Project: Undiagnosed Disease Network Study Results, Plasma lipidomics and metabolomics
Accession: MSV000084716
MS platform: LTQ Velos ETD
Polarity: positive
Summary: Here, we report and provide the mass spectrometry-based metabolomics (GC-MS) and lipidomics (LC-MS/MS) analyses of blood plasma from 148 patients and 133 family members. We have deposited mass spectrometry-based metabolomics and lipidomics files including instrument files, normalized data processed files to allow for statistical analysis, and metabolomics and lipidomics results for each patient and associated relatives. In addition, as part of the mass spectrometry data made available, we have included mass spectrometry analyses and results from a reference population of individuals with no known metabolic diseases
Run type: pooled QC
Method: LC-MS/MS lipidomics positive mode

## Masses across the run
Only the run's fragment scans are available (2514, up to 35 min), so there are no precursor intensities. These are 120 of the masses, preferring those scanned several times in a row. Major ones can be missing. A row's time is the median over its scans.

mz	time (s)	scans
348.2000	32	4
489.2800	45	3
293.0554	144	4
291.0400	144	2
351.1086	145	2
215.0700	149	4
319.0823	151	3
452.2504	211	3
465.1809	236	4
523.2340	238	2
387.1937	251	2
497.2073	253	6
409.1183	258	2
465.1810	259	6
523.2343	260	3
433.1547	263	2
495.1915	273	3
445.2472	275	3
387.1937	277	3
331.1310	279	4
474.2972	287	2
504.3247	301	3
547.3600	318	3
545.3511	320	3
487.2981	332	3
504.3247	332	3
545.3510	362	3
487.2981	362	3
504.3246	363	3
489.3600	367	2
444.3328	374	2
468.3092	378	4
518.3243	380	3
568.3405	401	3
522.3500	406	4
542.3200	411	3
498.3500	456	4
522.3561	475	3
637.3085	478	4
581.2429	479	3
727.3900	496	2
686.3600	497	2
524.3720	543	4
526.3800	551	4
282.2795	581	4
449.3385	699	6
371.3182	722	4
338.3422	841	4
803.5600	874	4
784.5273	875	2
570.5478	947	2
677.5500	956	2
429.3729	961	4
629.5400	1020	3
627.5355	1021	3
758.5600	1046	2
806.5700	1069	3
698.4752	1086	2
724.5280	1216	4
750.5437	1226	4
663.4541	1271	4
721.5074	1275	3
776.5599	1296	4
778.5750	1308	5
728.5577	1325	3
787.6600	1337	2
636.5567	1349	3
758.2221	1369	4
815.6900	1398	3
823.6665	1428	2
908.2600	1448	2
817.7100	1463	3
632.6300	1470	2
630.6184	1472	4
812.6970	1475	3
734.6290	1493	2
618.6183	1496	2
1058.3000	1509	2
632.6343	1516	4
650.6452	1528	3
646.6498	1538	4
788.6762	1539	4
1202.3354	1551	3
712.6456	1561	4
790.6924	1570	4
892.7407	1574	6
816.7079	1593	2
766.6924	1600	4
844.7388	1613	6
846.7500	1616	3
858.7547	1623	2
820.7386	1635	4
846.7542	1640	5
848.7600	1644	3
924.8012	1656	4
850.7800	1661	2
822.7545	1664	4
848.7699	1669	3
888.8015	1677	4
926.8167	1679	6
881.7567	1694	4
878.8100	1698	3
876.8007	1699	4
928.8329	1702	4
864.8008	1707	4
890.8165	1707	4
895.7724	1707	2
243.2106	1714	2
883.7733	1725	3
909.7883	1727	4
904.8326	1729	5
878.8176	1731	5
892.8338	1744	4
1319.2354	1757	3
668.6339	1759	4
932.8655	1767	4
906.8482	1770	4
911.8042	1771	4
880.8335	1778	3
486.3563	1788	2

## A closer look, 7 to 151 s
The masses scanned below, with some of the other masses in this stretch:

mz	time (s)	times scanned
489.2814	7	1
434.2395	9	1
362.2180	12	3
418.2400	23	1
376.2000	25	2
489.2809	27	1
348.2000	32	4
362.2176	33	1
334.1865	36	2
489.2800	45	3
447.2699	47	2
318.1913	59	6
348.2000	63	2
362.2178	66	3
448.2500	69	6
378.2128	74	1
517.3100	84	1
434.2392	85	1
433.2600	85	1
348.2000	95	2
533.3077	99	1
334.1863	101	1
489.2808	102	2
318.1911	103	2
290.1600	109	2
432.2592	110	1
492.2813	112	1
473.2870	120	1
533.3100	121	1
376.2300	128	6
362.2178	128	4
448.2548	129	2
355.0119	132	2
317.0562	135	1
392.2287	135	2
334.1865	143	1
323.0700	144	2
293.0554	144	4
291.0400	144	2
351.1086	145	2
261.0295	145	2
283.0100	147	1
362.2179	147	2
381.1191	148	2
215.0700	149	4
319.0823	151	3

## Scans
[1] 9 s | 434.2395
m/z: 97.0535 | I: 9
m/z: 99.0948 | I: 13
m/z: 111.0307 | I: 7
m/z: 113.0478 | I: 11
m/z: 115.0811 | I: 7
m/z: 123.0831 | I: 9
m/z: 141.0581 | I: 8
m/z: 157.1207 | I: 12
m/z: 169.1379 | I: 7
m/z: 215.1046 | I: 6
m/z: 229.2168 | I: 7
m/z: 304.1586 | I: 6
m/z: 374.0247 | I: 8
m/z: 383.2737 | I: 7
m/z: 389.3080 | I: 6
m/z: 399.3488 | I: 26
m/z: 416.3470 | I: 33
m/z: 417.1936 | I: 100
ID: Best ion formula, uncertain: C20H36NO9+. A better scan would help confirm this. Some main peaks are unassigned, so the spectrum may be mixed.

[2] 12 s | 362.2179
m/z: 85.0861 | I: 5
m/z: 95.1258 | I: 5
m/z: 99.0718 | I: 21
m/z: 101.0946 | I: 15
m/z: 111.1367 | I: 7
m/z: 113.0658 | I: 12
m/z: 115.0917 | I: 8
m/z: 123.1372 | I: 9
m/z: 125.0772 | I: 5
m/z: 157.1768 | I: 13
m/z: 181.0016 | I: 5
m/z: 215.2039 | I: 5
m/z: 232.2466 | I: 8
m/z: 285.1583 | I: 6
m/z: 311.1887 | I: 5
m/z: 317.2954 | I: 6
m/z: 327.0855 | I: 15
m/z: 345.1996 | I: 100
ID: Composition C17H32NO7+; not identified further. A better scan would help confirm this. Some main peaks are unassigned, so the spectrum may be mixed.

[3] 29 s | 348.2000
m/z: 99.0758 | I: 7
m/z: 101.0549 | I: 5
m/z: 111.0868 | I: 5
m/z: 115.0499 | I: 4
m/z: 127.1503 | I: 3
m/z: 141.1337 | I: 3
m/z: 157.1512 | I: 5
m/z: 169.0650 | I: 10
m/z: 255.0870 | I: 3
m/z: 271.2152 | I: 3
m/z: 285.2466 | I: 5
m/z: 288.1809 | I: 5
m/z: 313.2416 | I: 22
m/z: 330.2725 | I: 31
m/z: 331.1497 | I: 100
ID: Best ion formula, uncertain: C16H30NO7+. A better scan would help confirm this. Some main peaks are unassigned, so the spectrum may be mixed.

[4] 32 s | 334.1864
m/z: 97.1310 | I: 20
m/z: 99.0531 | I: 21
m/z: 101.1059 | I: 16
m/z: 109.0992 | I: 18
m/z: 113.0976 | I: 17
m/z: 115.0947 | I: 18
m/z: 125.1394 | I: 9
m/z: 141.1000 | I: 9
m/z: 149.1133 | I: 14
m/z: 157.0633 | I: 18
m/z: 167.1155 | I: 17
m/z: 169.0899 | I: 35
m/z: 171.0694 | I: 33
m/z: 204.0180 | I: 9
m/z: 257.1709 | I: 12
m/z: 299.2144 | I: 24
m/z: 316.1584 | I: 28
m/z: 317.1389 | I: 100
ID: Best ion formula, uncertain: C15H28NO7+. A better scan would help confirm this. Some main peaks are unassigned, so the spectrum may be mixed.

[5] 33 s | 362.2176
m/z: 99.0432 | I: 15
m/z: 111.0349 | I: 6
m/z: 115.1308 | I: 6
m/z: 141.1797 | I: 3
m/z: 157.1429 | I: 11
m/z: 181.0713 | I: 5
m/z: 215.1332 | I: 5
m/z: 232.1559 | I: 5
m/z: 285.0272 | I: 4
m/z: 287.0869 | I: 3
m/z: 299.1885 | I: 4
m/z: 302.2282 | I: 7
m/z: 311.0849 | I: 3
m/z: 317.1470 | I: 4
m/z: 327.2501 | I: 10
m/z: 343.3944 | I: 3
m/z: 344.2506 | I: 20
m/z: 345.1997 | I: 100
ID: Composition C17H32NO7+; not identified further. A better scan would help confirm this. Some main peaks are unassigned, so the spectrum may be mixed.

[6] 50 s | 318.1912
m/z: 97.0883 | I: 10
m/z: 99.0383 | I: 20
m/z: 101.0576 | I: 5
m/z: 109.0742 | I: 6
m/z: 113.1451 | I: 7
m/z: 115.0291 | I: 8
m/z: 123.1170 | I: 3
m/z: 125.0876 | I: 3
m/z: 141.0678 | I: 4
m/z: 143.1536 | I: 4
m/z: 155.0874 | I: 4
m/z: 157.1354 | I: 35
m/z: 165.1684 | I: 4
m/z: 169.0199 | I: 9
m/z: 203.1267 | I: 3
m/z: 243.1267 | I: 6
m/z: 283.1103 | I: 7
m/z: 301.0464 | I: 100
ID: Composition C15H28NO6+; not identified further. A better scan would help confirm this. Some main peaks are unassigned, so the spectrum may be mixed.

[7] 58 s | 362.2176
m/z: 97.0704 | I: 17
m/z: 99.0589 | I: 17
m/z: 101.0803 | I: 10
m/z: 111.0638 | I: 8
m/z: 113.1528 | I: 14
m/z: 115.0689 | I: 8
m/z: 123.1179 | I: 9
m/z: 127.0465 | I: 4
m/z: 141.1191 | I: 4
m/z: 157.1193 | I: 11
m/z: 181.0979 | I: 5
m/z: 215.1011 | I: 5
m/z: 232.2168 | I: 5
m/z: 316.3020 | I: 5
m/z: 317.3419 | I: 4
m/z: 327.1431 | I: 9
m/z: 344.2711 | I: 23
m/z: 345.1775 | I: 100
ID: Composition C17H32NO7+; not identified further. A better scan would help confirm this.

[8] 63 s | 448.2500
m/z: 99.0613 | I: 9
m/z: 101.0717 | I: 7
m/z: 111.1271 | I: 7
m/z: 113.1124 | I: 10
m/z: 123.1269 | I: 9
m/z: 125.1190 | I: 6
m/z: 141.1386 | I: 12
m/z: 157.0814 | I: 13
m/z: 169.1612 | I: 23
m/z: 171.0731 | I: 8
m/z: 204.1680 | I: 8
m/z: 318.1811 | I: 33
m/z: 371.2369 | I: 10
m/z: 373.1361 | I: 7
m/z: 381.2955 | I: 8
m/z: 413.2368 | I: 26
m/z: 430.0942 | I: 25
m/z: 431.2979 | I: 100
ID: Small ions: 141.1386 C8H17N2+, 101.0717 C4H9N2O+.

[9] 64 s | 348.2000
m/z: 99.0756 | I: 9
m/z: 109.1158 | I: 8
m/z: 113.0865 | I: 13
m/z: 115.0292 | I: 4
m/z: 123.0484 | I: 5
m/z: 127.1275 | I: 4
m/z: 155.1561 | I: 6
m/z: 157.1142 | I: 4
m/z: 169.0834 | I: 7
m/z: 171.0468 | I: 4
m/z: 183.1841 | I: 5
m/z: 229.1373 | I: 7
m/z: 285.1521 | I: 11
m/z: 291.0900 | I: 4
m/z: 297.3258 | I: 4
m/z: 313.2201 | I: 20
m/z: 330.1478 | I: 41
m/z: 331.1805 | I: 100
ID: Best ion formula, uncertain: C16H30NO7+. A better scan would help confirm this. Some main peaks are unassigned, so the spectrum may be mixed.

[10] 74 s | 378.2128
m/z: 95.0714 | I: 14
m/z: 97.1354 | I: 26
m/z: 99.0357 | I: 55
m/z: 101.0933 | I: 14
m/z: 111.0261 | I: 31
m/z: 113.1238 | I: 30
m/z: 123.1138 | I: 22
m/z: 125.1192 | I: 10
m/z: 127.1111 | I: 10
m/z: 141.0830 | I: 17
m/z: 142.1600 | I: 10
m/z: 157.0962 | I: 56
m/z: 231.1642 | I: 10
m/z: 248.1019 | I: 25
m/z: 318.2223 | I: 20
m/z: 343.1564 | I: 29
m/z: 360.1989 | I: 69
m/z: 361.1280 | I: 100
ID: Best ion formula, uncertain: C17H32NO8+. A better scan would help confirm this.

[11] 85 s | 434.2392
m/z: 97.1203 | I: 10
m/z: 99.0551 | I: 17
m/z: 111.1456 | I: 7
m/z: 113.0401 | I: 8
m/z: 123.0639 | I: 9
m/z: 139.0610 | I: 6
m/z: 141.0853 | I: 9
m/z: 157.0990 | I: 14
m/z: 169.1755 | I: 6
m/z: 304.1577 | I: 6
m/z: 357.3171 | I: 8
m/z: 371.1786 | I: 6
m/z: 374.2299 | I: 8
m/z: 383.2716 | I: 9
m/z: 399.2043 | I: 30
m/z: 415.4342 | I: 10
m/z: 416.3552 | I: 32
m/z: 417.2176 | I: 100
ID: Best ion formula, uncertain: C20H36NO9+. A better scan would help confirm this.

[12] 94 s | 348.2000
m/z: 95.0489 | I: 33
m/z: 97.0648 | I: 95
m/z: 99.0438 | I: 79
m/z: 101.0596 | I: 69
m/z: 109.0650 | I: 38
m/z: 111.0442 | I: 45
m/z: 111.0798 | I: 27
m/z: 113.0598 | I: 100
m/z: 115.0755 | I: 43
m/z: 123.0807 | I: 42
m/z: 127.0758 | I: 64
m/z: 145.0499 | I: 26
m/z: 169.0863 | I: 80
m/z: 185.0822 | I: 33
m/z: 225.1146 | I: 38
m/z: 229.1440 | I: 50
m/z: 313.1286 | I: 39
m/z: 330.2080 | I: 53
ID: Ion C16H30NO7+, likely [M+NH4]+ of C16H26O7; structure open.
Assigned peaks: 95.0489 C6H7O+; 97.0648 C6H9O+; 99.0438 C5H7O2+; 101.0596 C5H9O2+; 109.0650 C7H9O+; 111.0442 C6H7O2+; 111.0798 C7H11O+; 113.0598 C6H9O2+; 115.0755 C6H11O2+; 123.0807 C8H11O+; 127.0758 C7H11O2+; 145.0499 C6H9O4+; 169.0863 C9H13O3+; 229.1440 C12H21O4+

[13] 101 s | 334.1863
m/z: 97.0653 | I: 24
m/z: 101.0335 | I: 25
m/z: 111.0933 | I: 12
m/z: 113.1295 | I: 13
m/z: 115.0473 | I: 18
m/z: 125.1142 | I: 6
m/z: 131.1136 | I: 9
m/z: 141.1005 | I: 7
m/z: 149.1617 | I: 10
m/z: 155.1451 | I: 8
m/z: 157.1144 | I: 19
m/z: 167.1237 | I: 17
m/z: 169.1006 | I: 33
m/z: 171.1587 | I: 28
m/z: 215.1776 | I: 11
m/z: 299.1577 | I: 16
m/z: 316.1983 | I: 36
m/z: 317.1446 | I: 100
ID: Small ions: 97.0653 C6H9O+.

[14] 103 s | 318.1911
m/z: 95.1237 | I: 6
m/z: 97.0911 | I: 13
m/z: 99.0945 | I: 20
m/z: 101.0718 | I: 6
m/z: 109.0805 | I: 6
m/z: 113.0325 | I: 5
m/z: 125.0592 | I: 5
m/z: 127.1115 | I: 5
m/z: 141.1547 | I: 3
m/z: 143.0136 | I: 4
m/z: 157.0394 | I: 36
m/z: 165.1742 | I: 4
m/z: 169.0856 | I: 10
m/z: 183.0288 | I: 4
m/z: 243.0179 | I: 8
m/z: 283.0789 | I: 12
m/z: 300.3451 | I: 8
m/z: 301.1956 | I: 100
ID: Composition C15H28NO6+; not identified further. A better scan would help confirm this. Some main peaks are unassigned, so the spectrum may be mixed.

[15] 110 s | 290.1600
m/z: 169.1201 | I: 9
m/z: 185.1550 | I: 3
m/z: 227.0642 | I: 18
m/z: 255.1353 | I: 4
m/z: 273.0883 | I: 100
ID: Composition C13H24NO6+; not identified further. A better scan would help confirm this. Some main peaks are unassigned, so the spectrum may be mixed.

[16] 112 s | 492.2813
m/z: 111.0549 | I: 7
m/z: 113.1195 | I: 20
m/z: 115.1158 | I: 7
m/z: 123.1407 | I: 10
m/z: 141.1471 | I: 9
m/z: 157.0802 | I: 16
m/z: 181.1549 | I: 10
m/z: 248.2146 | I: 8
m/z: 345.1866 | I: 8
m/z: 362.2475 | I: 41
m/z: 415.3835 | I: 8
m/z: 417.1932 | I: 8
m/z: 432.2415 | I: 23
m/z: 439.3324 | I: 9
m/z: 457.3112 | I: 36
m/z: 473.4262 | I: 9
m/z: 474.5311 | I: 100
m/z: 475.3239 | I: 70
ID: Best ion formula, uncertain: C23H42NO10+. A better scan would help confirm this.

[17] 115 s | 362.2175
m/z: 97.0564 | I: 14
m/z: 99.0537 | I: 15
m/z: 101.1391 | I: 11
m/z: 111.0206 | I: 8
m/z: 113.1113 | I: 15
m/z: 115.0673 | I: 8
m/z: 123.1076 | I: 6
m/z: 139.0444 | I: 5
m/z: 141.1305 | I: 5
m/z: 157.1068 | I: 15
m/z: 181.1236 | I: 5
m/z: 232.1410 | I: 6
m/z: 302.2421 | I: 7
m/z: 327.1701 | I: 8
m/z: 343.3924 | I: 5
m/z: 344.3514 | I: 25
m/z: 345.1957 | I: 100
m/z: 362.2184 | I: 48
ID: Composition C17H32NO7+; not identified further. A better scan would help confirm this.

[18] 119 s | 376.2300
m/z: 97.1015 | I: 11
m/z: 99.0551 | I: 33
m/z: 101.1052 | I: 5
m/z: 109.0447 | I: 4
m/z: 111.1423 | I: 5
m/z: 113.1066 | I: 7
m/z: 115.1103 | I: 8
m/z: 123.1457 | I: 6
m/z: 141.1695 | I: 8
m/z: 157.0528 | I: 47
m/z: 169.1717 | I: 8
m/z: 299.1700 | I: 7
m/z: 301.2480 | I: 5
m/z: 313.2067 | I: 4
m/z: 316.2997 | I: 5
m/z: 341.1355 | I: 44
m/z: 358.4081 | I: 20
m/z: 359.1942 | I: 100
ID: Small ions: 99.0551 C4H7N2O+, 97.1015 C7H13+.

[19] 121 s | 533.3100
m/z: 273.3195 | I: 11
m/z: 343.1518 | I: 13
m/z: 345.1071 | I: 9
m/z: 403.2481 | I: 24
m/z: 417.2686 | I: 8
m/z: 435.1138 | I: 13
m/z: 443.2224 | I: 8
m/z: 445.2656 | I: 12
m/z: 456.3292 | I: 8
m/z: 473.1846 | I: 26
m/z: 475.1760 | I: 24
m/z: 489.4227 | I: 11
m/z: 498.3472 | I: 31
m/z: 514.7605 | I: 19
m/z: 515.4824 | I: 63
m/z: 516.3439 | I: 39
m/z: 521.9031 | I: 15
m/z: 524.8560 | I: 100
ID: Best ion formula, uncertain: C28H46NaO8+. A better scan would help confirm this. Some main peaks are unassigned, so the spectrum may be mixed.

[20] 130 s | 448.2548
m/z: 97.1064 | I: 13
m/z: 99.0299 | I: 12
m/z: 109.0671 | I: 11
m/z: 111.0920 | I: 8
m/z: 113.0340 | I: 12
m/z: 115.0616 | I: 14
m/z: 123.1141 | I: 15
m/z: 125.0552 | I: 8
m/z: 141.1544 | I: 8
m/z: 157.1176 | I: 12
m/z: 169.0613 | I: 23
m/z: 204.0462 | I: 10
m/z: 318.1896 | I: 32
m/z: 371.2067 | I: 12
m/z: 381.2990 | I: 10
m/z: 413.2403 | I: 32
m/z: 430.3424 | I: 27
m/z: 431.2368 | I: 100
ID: Small ions: 169.0613 C7H9N2O3+, 113.0340 C4H5N2O2+, 111.0920 C6H11N2+.

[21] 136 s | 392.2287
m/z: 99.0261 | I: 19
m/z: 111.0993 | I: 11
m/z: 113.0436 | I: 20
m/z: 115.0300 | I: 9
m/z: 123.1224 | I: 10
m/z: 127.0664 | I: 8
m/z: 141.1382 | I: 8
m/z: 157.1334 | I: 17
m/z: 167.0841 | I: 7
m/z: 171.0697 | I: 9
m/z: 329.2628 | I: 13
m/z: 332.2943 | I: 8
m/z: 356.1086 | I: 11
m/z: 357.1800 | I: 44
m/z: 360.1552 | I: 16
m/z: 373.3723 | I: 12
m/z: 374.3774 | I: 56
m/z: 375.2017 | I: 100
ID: Losses from the precursor: NH3 to 375.2017. Small ions: 141.1382 C8H17N2+.

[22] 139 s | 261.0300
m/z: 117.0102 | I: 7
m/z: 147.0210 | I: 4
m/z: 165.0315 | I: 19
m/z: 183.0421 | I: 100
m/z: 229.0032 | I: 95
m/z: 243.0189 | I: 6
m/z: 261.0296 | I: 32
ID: Likely metal adduct ion.

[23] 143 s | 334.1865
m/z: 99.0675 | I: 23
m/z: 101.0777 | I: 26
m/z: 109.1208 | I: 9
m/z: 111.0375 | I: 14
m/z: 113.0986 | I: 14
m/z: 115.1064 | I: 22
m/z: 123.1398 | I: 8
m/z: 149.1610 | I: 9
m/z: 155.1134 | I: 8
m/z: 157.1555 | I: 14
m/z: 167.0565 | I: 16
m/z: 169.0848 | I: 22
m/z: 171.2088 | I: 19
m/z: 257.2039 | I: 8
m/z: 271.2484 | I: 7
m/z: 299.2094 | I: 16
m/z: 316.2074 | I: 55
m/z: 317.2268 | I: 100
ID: Composition C15H28NO7+; not identified further. A better scan would help confirm this.

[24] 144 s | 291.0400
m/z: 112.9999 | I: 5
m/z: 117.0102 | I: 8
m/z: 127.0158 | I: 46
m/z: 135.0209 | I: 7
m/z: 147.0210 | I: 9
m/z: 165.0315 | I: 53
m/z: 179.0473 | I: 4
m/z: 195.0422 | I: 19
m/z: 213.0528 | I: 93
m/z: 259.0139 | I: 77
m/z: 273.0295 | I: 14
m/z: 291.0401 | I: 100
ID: Likely metal adduct ion.

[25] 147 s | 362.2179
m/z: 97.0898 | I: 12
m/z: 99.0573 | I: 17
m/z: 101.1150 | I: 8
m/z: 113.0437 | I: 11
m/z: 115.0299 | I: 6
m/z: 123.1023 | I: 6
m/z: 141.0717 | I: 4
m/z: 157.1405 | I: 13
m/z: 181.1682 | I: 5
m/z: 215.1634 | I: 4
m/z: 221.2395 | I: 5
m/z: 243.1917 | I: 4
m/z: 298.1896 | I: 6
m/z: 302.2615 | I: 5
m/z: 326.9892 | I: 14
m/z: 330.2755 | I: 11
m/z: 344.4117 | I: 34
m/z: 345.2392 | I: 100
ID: Composition C17H32NO7+; not identified further. A better scan would help confirm this.

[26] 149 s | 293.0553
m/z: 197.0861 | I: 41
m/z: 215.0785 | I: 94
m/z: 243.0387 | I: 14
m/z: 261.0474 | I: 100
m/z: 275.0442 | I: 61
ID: Likely inorganic or metal-containing ion. A better scan would help confirm this.

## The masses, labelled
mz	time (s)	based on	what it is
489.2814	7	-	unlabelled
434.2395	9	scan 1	tentatively C20H36NO9+ (the spectrum may be mixed)
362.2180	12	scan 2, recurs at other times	probably C17H32NO7+ (the spectrum may be mixed) (perhaps background, or a peak's tail)
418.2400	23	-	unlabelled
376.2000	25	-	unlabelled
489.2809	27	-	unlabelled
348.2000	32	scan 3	tentatively C16H30NO7+ (the spectrum may be mixed)
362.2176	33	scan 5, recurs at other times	probably C17H32NO7+ (the spectrum may be mixed) (perhaps background, or a peak's tail)
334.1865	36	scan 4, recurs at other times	tentatively C15H28NO7+ (the spectrum may be mixed) (perhaps background, or a peak's tail)
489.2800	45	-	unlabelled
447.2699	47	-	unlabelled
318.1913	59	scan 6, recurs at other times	probably C15H28NO6+ (the spectrum may be mixed) (perhaps background, or a peak's tail)
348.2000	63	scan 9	tentatively C16H30NO7+ (the spectrum may be mixed)
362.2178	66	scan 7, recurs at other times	probably C17H32NO7+ (perhaps background, or a peak's tail)
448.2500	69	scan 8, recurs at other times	unlabelled (perhaps background, or a peak's tail)
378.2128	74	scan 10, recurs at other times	tentatively C17H32NO8+ (perhaps background, or a peak's tail)
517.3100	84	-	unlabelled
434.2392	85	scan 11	tentatively C20H36NO9+
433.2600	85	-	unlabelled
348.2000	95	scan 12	probably C16H26O7 [M+NH4]+
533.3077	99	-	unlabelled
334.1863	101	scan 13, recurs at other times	unlabelled (perhaps background, or a peak's tail)
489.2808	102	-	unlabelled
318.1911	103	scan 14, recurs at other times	probably C15H28NO6+ (the spectrum may be mixed) (perhaps background, or a peak's tail)
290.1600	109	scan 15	probably C13H24NO6+ (the spectrum may be mixed)
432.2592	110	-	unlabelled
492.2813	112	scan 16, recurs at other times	tentatively C23H42NO10+ (perhaps background, or a peak's tail)
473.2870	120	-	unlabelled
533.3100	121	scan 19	tentatively C28H46NaO8+ (the spectrum may be mixed)
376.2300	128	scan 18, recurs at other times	unlabelled (perhaps background, or a peak's tail)
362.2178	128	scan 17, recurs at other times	probably C17H32NO7+ (perhaps background, or a peak's tail)
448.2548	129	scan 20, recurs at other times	unlabelled (perhaps background, or a peak's tail)
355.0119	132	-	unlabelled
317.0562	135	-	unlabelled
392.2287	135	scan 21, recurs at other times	unlabelled (perhaps background, or a peak's tail)
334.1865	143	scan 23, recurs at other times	probably C15H28NO7+ (perhaps background, or a peak's tail)
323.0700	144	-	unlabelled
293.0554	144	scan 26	probably an inorganic or metal-containing ion
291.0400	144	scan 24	probably a metal adduct ion
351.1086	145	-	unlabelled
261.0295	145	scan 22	probably a metal adduct ion
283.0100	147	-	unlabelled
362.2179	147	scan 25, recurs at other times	probably C17H32NO7+ (perhaps background, or a peak's tail)
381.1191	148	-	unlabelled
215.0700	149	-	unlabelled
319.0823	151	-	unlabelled